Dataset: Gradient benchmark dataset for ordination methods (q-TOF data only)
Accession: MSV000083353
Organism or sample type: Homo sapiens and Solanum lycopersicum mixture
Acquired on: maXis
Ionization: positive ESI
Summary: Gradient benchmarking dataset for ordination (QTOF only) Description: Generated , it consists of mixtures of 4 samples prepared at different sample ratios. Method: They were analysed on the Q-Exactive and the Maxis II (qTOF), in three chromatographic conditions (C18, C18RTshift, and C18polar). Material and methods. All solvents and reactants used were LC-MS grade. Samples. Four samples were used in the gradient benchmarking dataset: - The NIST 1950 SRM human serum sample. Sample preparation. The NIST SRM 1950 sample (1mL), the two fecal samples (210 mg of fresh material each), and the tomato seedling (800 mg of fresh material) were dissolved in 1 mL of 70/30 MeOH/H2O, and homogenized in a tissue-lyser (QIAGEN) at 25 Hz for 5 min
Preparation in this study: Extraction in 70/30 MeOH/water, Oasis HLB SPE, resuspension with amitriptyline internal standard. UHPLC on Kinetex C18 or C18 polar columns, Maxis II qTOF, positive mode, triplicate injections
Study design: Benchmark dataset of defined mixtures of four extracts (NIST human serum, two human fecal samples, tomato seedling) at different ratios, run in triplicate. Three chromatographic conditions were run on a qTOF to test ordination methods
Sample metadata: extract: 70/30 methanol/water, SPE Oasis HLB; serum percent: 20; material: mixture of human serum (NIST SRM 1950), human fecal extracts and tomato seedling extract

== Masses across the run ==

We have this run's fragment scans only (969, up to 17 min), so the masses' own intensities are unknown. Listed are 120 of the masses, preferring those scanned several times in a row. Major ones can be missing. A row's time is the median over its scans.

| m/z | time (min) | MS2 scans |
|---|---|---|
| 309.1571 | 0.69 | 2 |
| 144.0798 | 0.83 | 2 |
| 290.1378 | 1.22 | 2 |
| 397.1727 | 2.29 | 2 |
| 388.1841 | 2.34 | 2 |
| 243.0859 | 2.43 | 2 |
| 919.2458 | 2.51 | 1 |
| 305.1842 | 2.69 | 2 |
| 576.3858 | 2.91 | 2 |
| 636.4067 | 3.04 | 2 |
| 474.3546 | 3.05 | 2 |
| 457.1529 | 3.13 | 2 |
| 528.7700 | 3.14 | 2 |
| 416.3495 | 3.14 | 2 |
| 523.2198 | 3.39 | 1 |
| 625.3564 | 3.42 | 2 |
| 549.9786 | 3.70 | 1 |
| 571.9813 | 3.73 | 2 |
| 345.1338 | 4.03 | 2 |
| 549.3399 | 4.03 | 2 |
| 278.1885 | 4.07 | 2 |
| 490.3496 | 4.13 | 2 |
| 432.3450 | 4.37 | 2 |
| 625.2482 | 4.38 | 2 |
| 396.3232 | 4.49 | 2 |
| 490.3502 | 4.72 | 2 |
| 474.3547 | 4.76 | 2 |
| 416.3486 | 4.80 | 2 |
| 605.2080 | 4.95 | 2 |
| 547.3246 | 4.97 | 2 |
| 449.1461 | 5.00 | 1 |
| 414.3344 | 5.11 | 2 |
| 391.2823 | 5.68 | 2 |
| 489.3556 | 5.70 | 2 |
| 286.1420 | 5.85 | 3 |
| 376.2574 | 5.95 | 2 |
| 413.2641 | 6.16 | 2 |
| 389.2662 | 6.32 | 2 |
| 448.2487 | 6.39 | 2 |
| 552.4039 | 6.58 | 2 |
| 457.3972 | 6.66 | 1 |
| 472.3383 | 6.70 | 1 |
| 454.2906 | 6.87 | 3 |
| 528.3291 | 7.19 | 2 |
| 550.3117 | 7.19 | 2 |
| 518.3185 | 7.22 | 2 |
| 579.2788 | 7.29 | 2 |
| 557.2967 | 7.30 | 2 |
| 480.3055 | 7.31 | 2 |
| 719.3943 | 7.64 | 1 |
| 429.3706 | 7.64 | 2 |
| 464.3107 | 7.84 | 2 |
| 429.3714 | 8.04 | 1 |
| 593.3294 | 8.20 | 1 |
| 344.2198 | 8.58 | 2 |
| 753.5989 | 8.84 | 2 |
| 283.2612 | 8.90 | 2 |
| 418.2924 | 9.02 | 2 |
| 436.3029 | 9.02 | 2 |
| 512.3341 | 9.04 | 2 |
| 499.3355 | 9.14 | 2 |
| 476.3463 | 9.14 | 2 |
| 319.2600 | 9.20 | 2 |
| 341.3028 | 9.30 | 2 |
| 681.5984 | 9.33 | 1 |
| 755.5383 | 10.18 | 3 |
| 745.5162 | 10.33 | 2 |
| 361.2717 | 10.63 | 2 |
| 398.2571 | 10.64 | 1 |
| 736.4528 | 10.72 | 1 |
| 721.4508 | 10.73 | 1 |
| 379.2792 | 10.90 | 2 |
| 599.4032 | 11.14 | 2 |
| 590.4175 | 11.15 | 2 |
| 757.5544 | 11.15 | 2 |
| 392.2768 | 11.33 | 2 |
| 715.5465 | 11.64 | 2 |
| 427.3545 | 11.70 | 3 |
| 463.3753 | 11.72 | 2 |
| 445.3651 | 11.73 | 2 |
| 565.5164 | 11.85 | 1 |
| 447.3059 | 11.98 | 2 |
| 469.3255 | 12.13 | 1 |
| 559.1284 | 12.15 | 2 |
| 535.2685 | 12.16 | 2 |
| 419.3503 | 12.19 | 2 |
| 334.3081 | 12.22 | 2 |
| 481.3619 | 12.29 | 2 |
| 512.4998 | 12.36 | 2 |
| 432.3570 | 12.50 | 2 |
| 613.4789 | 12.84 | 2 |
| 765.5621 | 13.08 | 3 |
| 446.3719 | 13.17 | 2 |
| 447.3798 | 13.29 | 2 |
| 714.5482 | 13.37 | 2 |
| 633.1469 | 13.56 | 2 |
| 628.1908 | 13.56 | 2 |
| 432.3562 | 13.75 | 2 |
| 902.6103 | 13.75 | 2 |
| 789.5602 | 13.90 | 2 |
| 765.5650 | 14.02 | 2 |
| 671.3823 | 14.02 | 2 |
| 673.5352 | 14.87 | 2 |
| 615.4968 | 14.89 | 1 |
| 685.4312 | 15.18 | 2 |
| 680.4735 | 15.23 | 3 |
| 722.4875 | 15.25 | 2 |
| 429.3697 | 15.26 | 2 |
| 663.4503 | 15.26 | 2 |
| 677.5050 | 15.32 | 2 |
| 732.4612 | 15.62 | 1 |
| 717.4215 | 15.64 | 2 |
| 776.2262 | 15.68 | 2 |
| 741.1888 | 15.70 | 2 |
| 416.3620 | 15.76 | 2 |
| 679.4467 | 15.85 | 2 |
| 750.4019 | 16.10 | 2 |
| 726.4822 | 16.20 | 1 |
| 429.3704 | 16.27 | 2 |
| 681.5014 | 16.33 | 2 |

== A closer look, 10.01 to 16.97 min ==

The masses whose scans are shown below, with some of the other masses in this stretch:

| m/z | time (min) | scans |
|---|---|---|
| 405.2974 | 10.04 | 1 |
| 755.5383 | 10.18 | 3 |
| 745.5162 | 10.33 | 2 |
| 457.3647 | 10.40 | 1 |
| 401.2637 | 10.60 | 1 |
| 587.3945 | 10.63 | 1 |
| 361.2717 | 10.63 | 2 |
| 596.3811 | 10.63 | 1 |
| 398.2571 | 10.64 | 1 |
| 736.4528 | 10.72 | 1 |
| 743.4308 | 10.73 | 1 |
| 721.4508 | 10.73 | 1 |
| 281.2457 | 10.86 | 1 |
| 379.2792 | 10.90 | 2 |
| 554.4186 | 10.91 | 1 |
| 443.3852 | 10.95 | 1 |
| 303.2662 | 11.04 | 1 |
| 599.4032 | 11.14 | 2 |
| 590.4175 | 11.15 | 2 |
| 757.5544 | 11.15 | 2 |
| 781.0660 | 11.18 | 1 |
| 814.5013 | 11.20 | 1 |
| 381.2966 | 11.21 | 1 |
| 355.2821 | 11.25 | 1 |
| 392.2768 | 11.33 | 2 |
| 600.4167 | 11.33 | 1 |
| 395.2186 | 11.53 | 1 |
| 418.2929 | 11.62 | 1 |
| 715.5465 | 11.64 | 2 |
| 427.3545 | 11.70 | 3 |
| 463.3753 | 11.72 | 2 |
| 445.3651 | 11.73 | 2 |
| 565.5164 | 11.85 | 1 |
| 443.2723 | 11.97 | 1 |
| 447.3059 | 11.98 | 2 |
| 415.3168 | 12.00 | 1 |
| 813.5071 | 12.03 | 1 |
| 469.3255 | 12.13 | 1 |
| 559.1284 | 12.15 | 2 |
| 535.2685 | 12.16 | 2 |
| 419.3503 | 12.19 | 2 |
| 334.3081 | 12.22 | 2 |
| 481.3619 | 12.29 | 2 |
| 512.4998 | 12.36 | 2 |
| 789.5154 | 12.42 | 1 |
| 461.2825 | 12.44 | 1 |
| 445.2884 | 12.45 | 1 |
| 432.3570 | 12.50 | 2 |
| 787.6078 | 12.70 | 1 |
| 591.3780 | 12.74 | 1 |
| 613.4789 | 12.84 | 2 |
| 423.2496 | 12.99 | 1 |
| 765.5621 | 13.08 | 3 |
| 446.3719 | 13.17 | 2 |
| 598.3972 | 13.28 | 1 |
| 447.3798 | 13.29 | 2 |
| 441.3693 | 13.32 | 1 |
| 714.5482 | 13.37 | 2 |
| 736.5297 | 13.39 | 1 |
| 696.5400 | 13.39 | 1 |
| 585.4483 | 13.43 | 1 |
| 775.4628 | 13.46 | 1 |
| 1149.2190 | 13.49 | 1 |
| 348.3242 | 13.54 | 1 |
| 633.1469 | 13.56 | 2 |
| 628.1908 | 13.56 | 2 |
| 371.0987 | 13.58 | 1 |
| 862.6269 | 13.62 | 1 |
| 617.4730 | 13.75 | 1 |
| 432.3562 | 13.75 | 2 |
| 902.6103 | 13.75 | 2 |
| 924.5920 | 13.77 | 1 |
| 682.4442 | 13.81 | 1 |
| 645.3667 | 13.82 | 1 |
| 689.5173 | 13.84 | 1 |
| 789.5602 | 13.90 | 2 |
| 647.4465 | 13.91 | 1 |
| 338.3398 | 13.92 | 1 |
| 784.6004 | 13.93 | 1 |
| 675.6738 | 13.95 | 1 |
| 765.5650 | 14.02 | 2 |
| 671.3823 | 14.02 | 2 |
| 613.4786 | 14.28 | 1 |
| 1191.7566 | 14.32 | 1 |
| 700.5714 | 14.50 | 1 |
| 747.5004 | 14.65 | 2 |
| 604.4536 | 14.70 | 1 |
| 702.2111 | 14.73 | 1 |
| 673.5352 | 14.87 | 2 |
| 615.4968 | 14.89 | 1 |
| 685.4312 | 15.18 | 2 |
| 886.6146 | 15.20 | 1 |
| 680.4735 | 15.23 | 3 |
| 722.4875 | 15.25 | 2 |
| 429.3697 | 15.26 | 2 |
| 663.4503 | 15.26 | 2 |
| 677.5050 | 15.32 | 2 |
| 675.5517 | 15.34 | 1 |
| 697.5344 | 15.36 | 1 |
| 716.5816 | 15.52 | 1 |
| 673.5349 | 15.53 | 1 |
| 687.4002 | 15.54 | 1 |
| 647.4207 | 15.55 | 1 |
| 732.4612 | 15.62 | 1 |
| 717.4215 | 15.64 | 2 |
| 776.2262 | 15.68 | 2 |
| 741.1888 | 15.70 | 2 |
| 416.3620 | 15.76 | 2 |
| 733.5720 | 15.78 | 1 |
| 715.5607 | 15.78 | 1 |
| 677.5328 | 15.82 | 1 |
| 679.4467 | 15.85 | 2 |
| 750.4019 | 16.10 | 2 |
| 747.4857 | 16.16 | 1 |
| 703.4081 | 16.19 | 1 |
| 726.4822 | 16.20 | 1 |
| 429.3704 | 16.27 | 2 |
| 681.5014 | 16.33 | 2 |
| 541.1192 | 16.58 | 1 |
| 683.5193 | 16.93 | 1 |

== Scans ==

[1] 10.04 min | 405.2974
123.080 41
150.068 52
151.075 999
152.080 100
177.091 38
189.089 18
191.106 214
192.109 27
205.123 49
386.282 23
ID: The ion is C25H41O4+. Class: Prenol lipids.
Peak formulas, by exact mass: m/z 123.080 C8H11O+; m/z 151.075 C9H11O2+; m/z 191.106 C12H15O2+; m/z 205.123 C13H17O2+

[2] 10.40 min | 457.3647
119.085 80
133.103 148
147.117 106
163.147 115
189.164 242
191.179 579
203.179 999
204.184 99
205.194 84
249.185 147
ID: The ion is C30H49O3+. Class: Prenol lipids.
Peak formulas, by exact mass: m/z 119.085 C9H11+; m/z 147.117 C11H15+; m/z 163.147 C12H19+; m/z 189.164 C14H21+; m/z 191.179 C14H23+; m/z 203.179 C15H23+; m/z 205.194 C15H25+; m/z 249.185 C16H25O2+

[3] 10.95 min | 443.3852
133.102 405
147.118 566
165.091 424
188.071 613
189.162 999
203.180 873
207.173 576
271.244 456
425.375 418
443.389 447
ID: The ion is C30H51O2+. Class: Prenol lipids.
Peak formulas, by exact mass: m/z 165.091 C10H13O2+; m/z 203.180 C15H23+; m/z 207.173 C14H23O+; m/z 425.375 C30H49O+; m/z 443.389 C30H51O2+ precursor

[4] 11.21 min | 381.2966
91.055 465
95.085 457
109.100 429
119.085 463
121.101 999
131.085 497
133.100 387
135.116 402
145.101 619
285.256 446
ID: The ion is C23H41O4+.
Peak formulas, by exact mass: m/z 91.055 C7H7+; m/z 95.085 C7H11+; m/z 109.100 C8H13+; m/z 119.085 C9H11+; m/z 121.101 C9H13+; m/z 131.085 C10H11+; m/z 133.100 C10H13+; m/z 135.116 C10H15+; m/z 145.101 C11H13+; m/z 285.256 C21H33+

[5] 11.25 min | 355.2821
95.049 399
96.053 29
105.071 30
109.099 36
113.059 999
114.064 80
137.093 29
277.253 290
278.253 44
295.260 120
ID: Ion formula probably C21H39O4+. Another ion of the same compound would help confirm this.
Peak formulas, by exact mass: m/z 95.049 C6H7O+; m/z 113.059 C6H9O2+

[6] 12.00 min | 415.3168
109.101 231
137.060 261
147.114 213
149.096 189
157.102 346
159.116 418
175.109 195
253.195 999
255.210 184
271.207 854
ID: Ion formula probably C27H43O3+. A better scan would help confirm this.

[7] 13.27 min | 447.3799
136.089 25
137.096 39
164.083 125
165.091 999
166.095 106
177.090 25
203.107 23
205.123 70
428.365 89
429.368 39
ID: Ion formula probably C29H51O3+. Another ion of the same compound would help confirm this.
Peak formulas, by exact mass: m/z 164.083 C10H12O2+•; m/z 165.091 C10H13O2+

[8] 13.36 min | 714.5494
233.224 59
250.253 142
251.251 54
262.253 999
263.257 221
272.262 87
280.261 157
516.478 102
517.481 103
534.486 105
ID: C40H76NO9+; most likely C40H75NO9 as [M+H]+. No structure assigned. Class: Sphingolipids.
Peak formulas, by exact mass: m/z 250.253 C17H32N+; m/z 262.253 C18H32N+; m/z 516.478 C34H62NO2+; m/z 517.481 C31H65O5+; m/z 534.486 C34H64NO3+

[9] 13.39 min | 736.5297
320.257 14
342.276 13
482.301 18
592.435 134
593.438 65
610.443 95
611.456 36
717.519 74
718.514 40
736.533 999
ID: Appears at about the same time as scan 8, and together they fit one molecule, C40H75NO9, as [M+H]+ there and [M+Na]+ here. The ion is then C40H75NNaO9+.

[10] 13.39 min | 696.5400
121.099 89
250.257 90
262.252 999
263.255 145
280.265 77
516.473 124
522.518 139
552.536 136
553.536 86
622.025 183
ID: Comes out with scan 8, and together they fit one molecule, C40H75NO9, as [M+H]+ there and [M+H-H2O]+ here. From this scan alone: A weak lead: HexCer 34:3;O2, C40H73NO8, [M+H]+. A better scan would help confirm this.
Peak formulas, by exact mass: m/z 262.252 C18H32N+; m/z 552.536 C35H70NO3+

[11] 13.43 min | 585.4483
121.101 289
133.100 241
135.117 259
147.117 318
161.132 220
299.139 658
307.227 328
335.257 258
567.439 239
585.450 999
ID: Ion formula probably C37H61O5+.
Peak formulas, by exact mass: m/z 121.101 C9H13+; m/z 133.100 C10H13+; m/z 135.117 C10H15+; m/z 147.117 C11H15+; m/z 161.132 C12H17+; m/z 307.227 C19H31O3+; m/z 335.257 C21H35O3+; m/z 567.439 C37H59O4+; m/z 585.450 C37H61O5+ precursor

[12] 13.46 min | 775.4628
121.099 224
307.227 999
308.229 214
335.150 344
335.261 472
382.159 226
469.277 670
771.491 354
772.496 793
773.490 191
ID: Unknown.

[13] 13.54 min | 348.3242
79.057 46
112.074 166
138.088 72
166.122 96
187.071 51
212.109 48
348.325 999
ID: Ion formula probably C23H42NO+.

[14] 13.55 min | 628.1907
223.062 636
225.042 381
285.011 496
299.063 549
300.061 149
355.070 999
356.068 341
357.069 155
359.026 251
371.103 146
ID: Likely siloxane background ion.

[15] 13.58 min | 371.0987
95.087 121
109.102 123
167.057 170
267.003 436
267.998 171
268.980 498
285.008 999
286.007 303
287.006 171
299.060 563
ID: Likely siloxane background ion.

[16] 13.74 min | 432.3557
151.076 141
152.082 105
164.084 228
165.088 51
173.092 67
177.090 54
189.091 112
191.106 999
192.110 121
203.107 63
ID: Formula candidates: C26H46N3O2+ 0.24.

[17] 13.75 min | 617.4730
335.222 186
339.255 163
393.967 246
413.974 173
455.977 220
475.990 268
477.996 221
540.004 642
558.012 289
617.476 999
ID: Ion formula probably C36H66NaO6+. A better scan would help confirm this. Much of the strong signal is not assigned to this ion.

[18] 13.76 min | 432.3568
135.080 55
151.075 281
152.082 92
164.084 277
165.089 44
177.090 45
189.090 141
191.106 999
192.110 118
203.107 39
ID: Formula candidates: C26H46N3O2+ 0.11; C24H51NO3P+ 0.10.

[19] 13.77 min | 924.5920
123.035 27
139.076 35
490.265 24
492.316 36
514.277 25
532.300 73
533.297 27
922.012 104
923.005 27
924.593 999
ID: Ion formula probably C50H87NO12P+. A better scan would help confirm this.
Peak formulas, by exact mass: m/z 139.076 C8H11O2+; m/z 492.316 C24H46NO9+; m/z 924.593 C50H87NO12P+ precursor
Structure candidates for C50H86NO12P [M+H]+, most likely first: PC(DiMe(11,5)/PGE2), CCCCCc1oc(CCCCCCCCCCC(=O)OCC(COP(=O)([O-])OCC[N+](C)(C)C)OC(=O)CCCC=CCC2C(=O)CC(O)C2C=CC(O)CCCCC)c(C)c1C: 0.14; CCCCCC=CCC=CCC=CCC=CCCCCCC(=O)OC(COC(=O)CCCC=CCC1C(O)CC(O)OC1C=CC(O)CCCCC)COP(=O)([O-])OCC[N+](C)(C)C: 0.05; CCCCCC=CCC=CCC=CCC=CCCCCCC(=O)OCC(COP(=O)([O-])OCC[N+](C)(C)C)OC(=O)CCCC=CCC1C(O)CC(O)OC1C=CC(O)CCCCC: 0.03; not listed: 0.78

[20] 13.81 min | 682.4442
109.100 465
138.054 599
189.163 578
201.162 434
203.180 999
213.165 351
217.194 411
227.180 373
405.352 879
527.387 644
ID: No confident match or formula.

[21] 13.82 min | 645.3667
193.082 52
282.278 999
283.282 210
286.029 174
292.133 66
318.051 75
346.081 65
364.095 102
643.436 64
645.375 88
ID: C36H54ClN2O6+; most likely C36H53ClN2O6 as [M+H]+. No structure assigned.
Peak formulas, by exact mass: m/z 193.082 C6H13N2O5+; m/z 282.278 C18H36NO+; m/z 292.133 C19H18NO2+; m/z 318.051 C16H13ClNO4+; m/z 364.095 C18H19ClNO5+
Structure candidates for C36H53ClN2O6 [M+H]+, most likely first: CCCCCCCCCCCCCCCC(=O)NCCOCc1nc(C)c(C(=O)OC)c(-c2ccccc2Cl)c1C(=O)OCC (in silico): 0.23; not listed: 0.77

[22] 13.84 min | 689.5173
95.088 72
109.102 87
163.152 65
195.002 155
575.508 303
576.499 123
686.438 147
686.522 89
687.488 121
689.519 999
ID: Ion formula probably C37H74N2O7P+. A better scan would help confirm this.

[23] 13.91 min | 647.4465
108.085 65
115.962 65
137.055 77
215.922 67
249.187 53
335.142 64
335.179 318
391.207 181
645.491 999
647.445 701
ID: Ion formula probably C36H64NaO8+. A better scan would help confirm this.

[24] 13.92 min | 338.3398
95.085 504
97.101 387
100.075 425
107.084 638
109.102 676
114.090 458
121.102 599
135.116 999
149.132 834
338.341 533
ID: C22H44NO+; most likely C22H43NO as [M+H]+. No structure assigned. Class: Fatty Acyls.
Peak formulas, by exact mass: m/z 95.085 C7H11+; m/z 97.101 C7H13+; m/z 100.075 C5H10NO+; m/z 109.102 C8H13+; m/z 121.102 C9H13+; m/z 135.116 C10H15+; m/z 149.132 C11H17+; m/z 338.341 C22H44NO+ precursor

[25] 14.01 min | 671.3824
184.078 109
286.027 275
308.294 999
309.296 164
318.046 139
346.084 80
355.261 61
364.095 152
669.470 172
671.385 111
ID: Ion formula probably C38H56ClN2O6+.

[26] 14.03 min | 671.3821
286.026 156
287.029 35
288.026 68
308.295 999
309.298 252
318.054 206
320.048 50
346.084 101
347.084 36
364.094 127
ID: Ion formula probably C38H56ClN2O6+.
Peak formulas, by exact mass: m/z 286.026 C15H9ClNO3+; m/z 288.026 C11H11ClNO6+; m/z 308.295 C20H38NO+
Structure candidates for C38H55ClN2O6 [M+H]+, most likely first: CCCCCCCCC=CCCCCCCCC(=O)NCCOCc1nc(C)c(C(=O)OC)c(-c2ccccc2Cl)c1C(=O)OCC (in silico): 0.21; not listed: 0.79

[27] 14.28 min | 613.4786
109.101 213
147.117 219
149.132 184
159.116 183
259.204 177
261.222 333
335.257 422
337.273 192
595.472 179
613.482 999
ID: C39H65O5+; most likely C39H64O5 as [M+H]+. No structure assigned. Class: Glycerolipids.
Peak formulas, by exact mass: m/z 109.101 C8H13+; m/z 149.132 C11H17+; m/z 159.116 C12H15+; m/z 259.204 C18H27O+; m/z 261.222 C18H29O+; m/z 335.257 C21H35O3+; m/z 337.273 C21H37O3+; m/z 595.472 C39H63O4+; m/z 613.482 C39H65O5+ precursor

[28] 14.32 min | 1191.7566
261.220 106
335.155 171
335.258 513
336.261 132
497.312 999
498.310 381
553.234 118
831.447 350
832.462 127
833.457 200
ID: Unassigned.

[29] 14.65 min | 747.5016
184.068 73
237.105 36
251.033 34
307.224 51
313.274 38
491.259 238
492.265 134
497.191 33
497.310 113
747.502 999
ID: No annotation.

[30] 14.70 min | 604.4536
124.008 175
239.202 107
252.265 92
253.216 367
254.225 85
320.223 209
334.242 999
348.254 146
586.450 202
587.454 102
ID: [M+H]+ of C33H65NO6S; a weak lead is CCCCCCCCC=CCCCCC(O)C(=O)NC(CS(=O)(=O)O)C(O)CCCCCCCCCCCCCC or something close to it. Class: Fatty Acyls. A better scan would help confirm this.
Peak formulas, by exact mass: m/z 253.216 C16H29O2+; m/z 334.242 C17H36NO3S+; m/z 586.450 C33H64NO5S+

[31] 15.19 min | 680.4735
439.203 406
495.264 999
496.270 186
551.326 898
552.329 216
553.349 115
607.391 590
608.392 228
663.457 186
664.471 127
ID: [M+NH4]+ of C42H63O4P, probably Tris(2,4-di-tert-butylphenyl)phosphate, CC(C)(C)c1ccc(OP(=O)(Oc2ccc(C(C)(C)C)cc2C(C)(C)C)Oc2ccc(C(C)(C)C)cc2C(C)(C)C)c(C(C)(C)C)c1. Class: Organic phosphoric acids and derivatives.
Peak formulas, by exact mass: m/z 439.203 C26H32O4P+; m/z 495.264 C30H40O4P+; m/z 551.326 C34H48O4P+; m/z 607.391 C38H56O4P+
Structure candidates for C42H63O4P [M+NH4]+, most likely first: Tris(2,4-di-tert-butylphenyl)phosphate, CC(C)(C)c1ccc(OP(=O)(Oc2ccc(C(C)(C)C)cc2C(C)(C)C)Oc2ccc(C(C)(C)C)cc2C(C)(C)C)c(C(C)(C)C)c1: 0.82; not listed: 0.18

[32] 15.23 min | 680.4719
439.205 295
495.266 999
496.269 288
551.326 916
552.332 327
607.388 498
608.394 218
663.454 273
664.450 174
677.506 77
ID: [M+NH4]+ of C42H63O4P, probably Tris(2,4-di-tert-butylphenyl)phosphate, CC(C)(C)c1ccc(OP(=O)(Oc2ccc(C(C)(C)C)cc2C(C)(C)C)Oc2ccc(C(C)(C)C)cc2C(C)(C)C)c(C(C)(C)C)c1. Class: Organic phosphoric acids and derivatives.
Peak formulas, by exact mass: m/z 495.266 C30H40O4P+; m/z 551.326 C34H48O4P+; m/z 607.388 C38H56O4P+; m/z 663.454 C42H64O4P+; m/z 664.450 C41H63NO4P+
Structure candidates for C42H63O4P [M+NH4]+, most likely first: Tris(2,4-di-tert-butylphenyl)phosphate, CC(C)(C)c1ccc(OP(=O)(Oc2ccc(C(C)(C)C)cc2C(C)(C)C)Oc2ccc(C(C)(C)C)cc2C(C)(C)C)c(C(C)(C)C)c1: 0.80; not listed: 0.20

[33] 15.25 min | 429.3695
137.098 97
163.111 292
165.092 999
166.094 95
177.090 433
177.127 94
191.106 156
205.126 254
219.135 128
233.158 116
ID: The ion is C29H49O2+. A better scan would help confirm this.

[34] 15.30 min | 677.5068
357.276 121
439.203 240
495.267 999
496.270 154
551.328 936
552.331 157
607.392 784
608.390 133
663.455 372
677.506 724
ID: Ion formula probably C37H70N2NaO7+. Another ion of the same compound would help confirm this. Much of the strong signal is not assigned to this ion.

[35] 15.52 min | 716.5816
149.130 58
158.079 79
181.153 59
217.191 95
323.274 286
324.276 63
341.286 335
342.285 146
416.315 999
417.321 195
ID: Ion formula probably C44H78NO6+. A better scan would help confirm this.
Peak formulas, by exact mass: m/z 416.315 C26H42NO3+

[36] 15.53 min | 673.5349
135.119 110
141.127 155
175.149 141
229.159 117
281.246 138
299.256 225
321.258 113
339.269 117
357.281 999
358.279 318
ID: The ion is C42H73O6+. A better scan would help confirm this.

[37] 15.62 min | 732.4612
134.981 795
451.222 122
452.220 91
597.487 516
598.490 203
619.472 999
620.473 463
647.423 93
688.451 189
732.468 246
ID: Unknown.

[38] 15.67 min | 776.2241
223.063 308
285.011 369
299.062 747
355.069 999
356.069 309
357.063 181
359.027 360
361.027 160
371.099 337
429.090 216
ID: Likely siloxane background ion.

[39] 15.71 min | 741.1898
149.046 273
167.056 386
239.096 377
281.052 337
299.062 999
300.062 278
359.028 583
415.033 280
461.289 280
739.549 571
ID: Fragments with one fitting formula: 167.056 C6H7N4O2+, 149.046 C6H5N4O+.

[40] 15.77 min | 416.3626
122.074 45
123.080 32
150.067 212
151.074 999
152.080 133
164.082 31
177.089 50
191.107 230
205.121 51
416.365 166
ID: Formula candidates: C24H51NO2P+ 0.14.

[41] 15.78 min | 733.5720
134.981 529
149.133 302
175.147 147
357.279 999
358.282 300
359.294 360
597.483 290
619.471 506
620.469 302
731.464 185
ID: Ion formula probably C48H77O5+.
Peak formulas, by exact mass: m/z 175.147 C13H19+; m/z 357.279 C24H37O2+; m/z 359.294 C24H39O2+; m/z 619.471 C41H63O4+
Structure candidates, most likely first: CCC=CCC=CCC=CCC=CCC=CCCCCCCCC(=O)OC1CCC2(C)C(CCC3C2CC(O)C2(C)C(C(C)CCC(=O)O)CCC32)C1 as [M+H]+: 0.18; CC(CCC(=O)OC1CCC2(C)C(C1)CC(O)C1C2CCC2(C)C(C(C)CCC(=O)O)CCC12)C1CCC2C3C(O)CC4CCCCC4(C)C3CCC12C as [M+H-H2O]+: 0.06; CCC=CCC=CCC=CCC=CCC=CCCCCCCCC(=O)OC1CCC2(C)C(C1)CC(O)C1C2CCC2(C)C(C(C)CCC(=O)O)CCC12 as [M+H]+ (in silico): 0.03; CC(CCC(=O)O)C1CCC2C3CCC4CC(OC(=O)CCC(C)C5CCC6C7CCC8CC(O)CCC8(C)C7CC(O)C56C)CCC4(C)C3CCC12C as [M+H-H2O]+: 0.03; not listed: 0.70

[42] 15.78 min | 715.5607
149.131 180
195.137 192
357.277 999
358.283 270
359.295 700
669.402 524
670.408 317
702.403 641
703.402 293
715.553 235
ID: Ion formula probably C48H75O4+. Another ion of the same compound would help confirm this.

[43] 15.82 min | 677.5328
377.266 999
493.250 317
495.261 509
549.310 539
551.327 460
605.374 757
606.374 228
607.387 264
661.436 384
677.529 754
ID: No confident match or formula.

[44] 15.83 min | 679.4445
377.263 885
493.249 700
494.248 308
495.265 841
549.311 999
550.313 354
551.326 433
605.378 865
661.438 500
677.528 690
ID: Mass differences fit H2O to 661.438.

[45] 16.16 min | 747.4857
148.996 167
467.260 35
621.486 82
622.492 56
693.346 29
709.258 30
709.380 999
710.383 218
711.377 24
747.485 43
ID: Ion formula probably C41H73NaO8P+. Much of the strong signal is not assigned to this ion.

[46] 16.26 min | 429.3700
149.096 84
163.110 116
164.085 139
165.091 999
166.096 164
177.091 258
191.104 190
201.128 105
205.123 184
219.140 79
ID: The ion is C29H49O2+. Class: Prenol lipids. A better scan would help confirm this.
Peak formulas, by exact mass: m/z 149.096 C10H13O+; m/z 165.091 C10H13O2+; m/z 177.091 C11H13O2+; m/z 201.128 C14H17O+; m/z 205.123 C13H17O2+
Structure candidates for C29H48O2 [M+H]+, most likely first: Cc1c(C)c2c(c(C)c1O)CCC(C)(C=CCC(C)CCCC(C)CCCC(C)C)O2: 0.23; not listed: 0.77

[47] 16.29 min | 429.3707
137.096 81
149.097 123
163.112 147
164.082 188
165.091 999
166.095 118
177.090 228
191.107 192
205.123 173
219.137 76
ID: C29H49O2+; most likely C29H48O2 as [M+H]+. No structure assigned. Class: Prenol lipids.
Peak formulas, by exact mass: m/z 137.096 C9H13O+; m/z 163.112 C11H15O+; m/z 164.082 C10H12O2+•; m/z 165.091 C10H13O2+; m/z 177.090 C11H13O2+; m/z 191.107 C12H15O2+; m/z 219.137 C14H19O2+

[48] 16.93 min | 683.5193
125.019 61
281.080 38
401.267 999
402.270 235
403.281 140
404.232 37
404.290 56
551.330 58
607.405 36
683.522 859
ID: C41H72NaO6+; most likely C41H72O6 as [M+Na]+. No structure assigned. A better scan would help confirm this.

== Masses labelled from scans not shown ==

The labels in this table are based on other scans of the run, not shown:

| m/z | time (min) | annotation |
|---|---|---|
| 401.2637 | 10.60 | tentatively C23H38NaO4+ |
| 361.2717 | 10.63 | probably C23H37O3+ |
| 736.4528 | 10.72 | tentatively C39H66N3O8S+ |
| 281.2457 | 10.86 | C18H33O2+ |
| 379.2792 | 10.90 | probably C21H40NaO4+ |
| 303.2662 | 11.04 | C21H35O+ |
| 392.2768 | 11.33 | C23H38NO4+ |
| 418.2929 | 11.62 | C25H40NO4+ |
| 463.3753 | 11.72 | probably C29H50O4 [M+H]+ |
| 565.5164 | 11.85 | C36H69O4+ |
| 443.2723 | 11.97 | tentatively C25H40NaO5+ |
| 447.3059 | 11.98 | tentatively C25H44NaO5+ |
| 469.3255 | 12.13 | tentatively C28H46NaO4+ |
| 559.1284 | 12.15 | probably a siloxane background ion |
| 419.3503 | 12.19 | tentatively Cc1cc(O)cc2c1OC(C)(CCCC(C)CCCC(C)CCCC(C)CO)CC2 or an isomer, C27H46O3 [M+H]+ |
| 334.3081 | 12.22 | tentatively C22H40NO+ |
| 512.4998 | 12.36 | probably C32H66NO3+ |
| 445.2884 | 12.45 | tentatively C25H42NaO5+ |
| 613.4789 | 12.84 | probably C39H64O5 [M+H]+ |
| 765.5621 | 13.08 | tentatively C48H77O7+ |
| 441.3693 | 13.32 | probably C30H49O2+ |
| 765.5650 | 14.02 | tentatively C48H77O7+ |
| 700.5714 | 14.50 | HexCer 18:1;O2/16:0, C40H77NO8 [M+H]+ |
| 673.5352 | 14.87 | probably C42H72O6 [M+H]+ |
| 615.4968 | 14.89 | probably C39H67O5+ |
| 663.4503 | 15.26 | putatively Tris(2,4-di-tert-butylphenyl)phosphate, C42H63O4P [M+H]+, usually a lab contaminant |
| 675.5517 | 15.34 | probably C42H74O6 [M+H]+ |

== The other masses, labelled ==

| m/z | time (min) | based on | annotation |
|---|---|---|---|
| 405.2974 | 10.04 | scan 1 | C25H41O4+ |
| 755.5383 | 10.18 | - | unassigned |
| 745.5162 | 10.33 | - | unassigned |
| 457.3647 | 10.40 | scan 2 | C30H49O3+ |
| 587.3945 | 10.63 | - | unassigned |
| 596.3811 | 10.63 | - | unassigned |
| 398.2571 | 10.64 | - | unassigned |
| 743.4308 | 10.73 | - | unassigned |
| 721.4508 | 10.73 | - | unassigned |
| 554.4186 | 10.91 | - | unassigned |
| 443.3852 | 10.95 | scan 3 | C30H51O2+ |
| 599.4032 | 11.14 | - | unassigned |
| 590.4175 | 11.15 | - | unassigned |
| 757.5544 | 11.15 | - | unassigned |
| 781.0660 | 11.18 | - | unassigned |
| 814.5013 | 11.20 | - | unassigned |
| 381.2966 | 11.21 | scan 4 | C23H41O4+ |
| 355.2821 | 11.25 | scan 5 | tentatively C21H39O4+ |
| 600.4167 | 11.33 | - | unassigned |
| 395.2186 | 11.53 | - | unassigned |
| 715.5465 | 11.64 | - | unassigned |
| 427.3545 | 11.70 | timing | probably [M+H-2H2O]+ of the molecule that gives 463.3753 (C29H50O4) |
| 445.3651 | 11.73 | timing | probably [M+H-H2O]+ of the molecule that gives 463.3753 (C29H50O4) |
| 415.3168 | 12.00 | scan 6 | tentatively C27H43O3+ |
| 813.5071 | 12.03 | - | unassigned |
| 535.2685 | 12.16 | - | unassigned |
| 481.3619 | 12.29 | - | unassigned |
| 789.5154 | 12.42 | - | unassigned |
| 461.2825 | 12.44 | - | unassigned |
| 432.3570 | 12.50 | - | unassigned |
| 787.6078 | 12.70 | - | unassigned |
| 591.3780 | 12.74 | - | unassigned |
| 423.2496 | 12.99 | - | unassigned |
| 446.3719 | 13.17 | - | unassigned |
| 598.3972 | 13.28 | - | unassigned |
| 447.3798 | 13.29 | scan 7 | tentatively C29H51O3+ |
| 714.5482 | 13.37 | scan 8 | probably C40H75NO9 [M+H]+ |
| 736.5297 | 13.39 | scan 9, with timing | probably [M+Na]+ of the molecule that gives 714.5482 (C40H75NO9) |
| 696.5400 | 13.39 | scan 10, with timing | tentatively HexCer 34:3;O2, C40H73NO8 [M+H]+, though it may just be [M+H-H2O]+ of the molecule that gives 714.5482 (C40H75NO9) |
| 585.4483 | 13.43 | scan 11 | tentatively C37H61O5+ |
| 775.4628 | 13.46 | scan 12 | unassigned |
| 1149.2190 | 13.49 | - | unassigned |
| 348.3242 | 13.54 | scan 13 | tentatively C23H42NO+ |
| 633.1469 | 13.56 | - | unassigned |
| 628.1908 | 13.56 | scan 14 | probably a siloxane background ion |
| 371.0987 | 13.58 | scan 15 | probably a siloxane background ion |
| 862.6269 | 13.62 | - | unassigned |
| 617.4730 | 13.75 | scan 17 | tentatively C36H66NaO6+ (the spectrum may be mixed) |
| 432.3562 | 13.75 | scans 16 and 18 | unassigned |
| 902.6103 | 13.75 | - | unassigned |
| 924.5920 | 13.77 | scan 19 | tentatively C50H87NO12P+ |
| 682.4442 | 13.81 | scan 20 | unassigned |
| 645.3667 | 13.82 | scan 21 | probably C36H53ClN2O6 [M+H]+ |
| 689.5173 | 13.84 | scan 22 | tentatively C37H74N2O7P+ |
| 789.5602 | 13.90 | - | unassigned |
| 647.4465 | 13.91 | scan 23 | tentatively C36H64NaO8+ |
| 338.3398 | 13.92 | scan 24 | probably C22H43NO [M+H]+ |
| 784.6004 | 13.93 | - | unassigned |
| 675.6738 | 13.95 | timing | probably [2M+H]+ of the molecule that gives 338.3398 (C22H43NO) |
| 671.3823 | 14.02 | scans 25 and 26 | tentatively C38H56ClN2O6+ |
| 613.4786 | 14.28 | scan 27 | probably C39H64O5 [M+H]+ |
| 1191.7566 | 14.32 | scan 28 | unassigned |
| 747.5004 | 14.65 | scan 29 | unassigned |
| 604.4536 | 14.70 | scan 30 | tentatively CCCCCCCCC=CCCCCC(O)C(=O)NC(CS(=O)(=O)O)C(O)CCCCCCCCCCCCCC or an isomer, C33H65NO6S [M+H]+ |
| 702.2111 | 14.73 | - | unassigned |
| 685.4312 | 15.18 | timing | probably [M+Na]+ of the molecule that gives 680.4735 (likely Tris(2,4-di-tert-butylphenyl)phosphate), usually a lab contaminant |
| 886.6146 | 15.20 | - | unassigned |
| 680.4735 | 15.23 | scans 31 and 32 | likely Tris(2,4-di-tert-butylphenyl)phosphate, C42H63O4P [M+NH4]+, usually a lab contaminant |
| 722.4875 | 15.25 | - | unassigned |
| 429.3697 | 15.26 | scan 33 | probably C29H49O2+ |
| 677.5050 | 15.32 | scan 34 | tentatively C37H70N2NaO7+ (the spectrum may be mixed) |
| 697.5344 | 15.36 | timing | probably [M+Na]+ of the molecule that gives 675.5517 (C42H74O6) |
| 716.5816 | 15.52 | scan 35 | tentatively C44H78NO6+ |
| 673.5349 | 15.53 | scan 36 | probably C42H73O6+ |
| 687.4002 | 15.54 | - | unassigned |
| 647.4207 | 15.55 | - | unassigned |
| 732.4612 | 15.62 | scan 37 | unassigned |
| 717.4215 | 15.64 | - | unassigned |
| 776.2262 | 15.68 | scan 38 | probably a siloxane background ion |
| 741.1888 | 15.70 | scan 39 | unassigned |
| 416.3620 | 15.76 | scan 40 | unassigned |
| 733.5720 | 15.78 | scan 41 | tentatively C48H77O5+ |
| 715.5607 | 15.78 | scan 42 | tentatively C48H75O4+ |
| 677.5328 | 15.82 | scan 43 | unassigned |
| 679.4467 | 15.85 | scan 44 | unassigned |
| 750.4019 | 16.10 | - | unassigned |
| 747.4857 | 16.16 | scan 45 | tentatively C41H73NaO8P+ (the spectrum may be mixed) |
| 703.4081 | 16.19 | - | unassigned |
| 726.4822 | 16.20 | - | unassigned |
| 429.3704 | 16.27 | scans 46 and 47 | probably C29H48O2 [M+H]+ |
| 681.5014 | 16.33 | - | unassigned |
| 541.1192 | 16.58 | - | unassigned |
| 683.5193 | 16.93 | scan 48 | probably C41H72O6 [M+Na]+ |

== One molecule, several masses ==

- At 11.72 min, 3 masses probably come from one molecule, C29H50O4: 463.3753 [M+H]+, 445.3651 [M+H-H2O]+ and 427.3545 [M+H-2H2O]+.
- At 13.37 min, 2 masses probably come from one molecule, C40H75NO9: 714.5482 [M+H]+ and 736.5297 [M+Na]+.
- At 13.92 min, 2 masses probably come from one molecule, C22H43NO: 338.3398 [M+H]+ and 675.6738 [2M+H]+.
- At 15.23 min, 2 masses probably come from one molecule, likely Tris(2,4-di-tert-butylphenyl)phosphate (C42H63O4P), usually a lab contaminant: 680.4735 [M+NH4]+ and 685.4312 [M+Na]+.
- At 15.34 min, 2 masses probably come from one molecule, C42H74O6: 675.5517 [M+H]+ and 697.5344 [M+Na]+.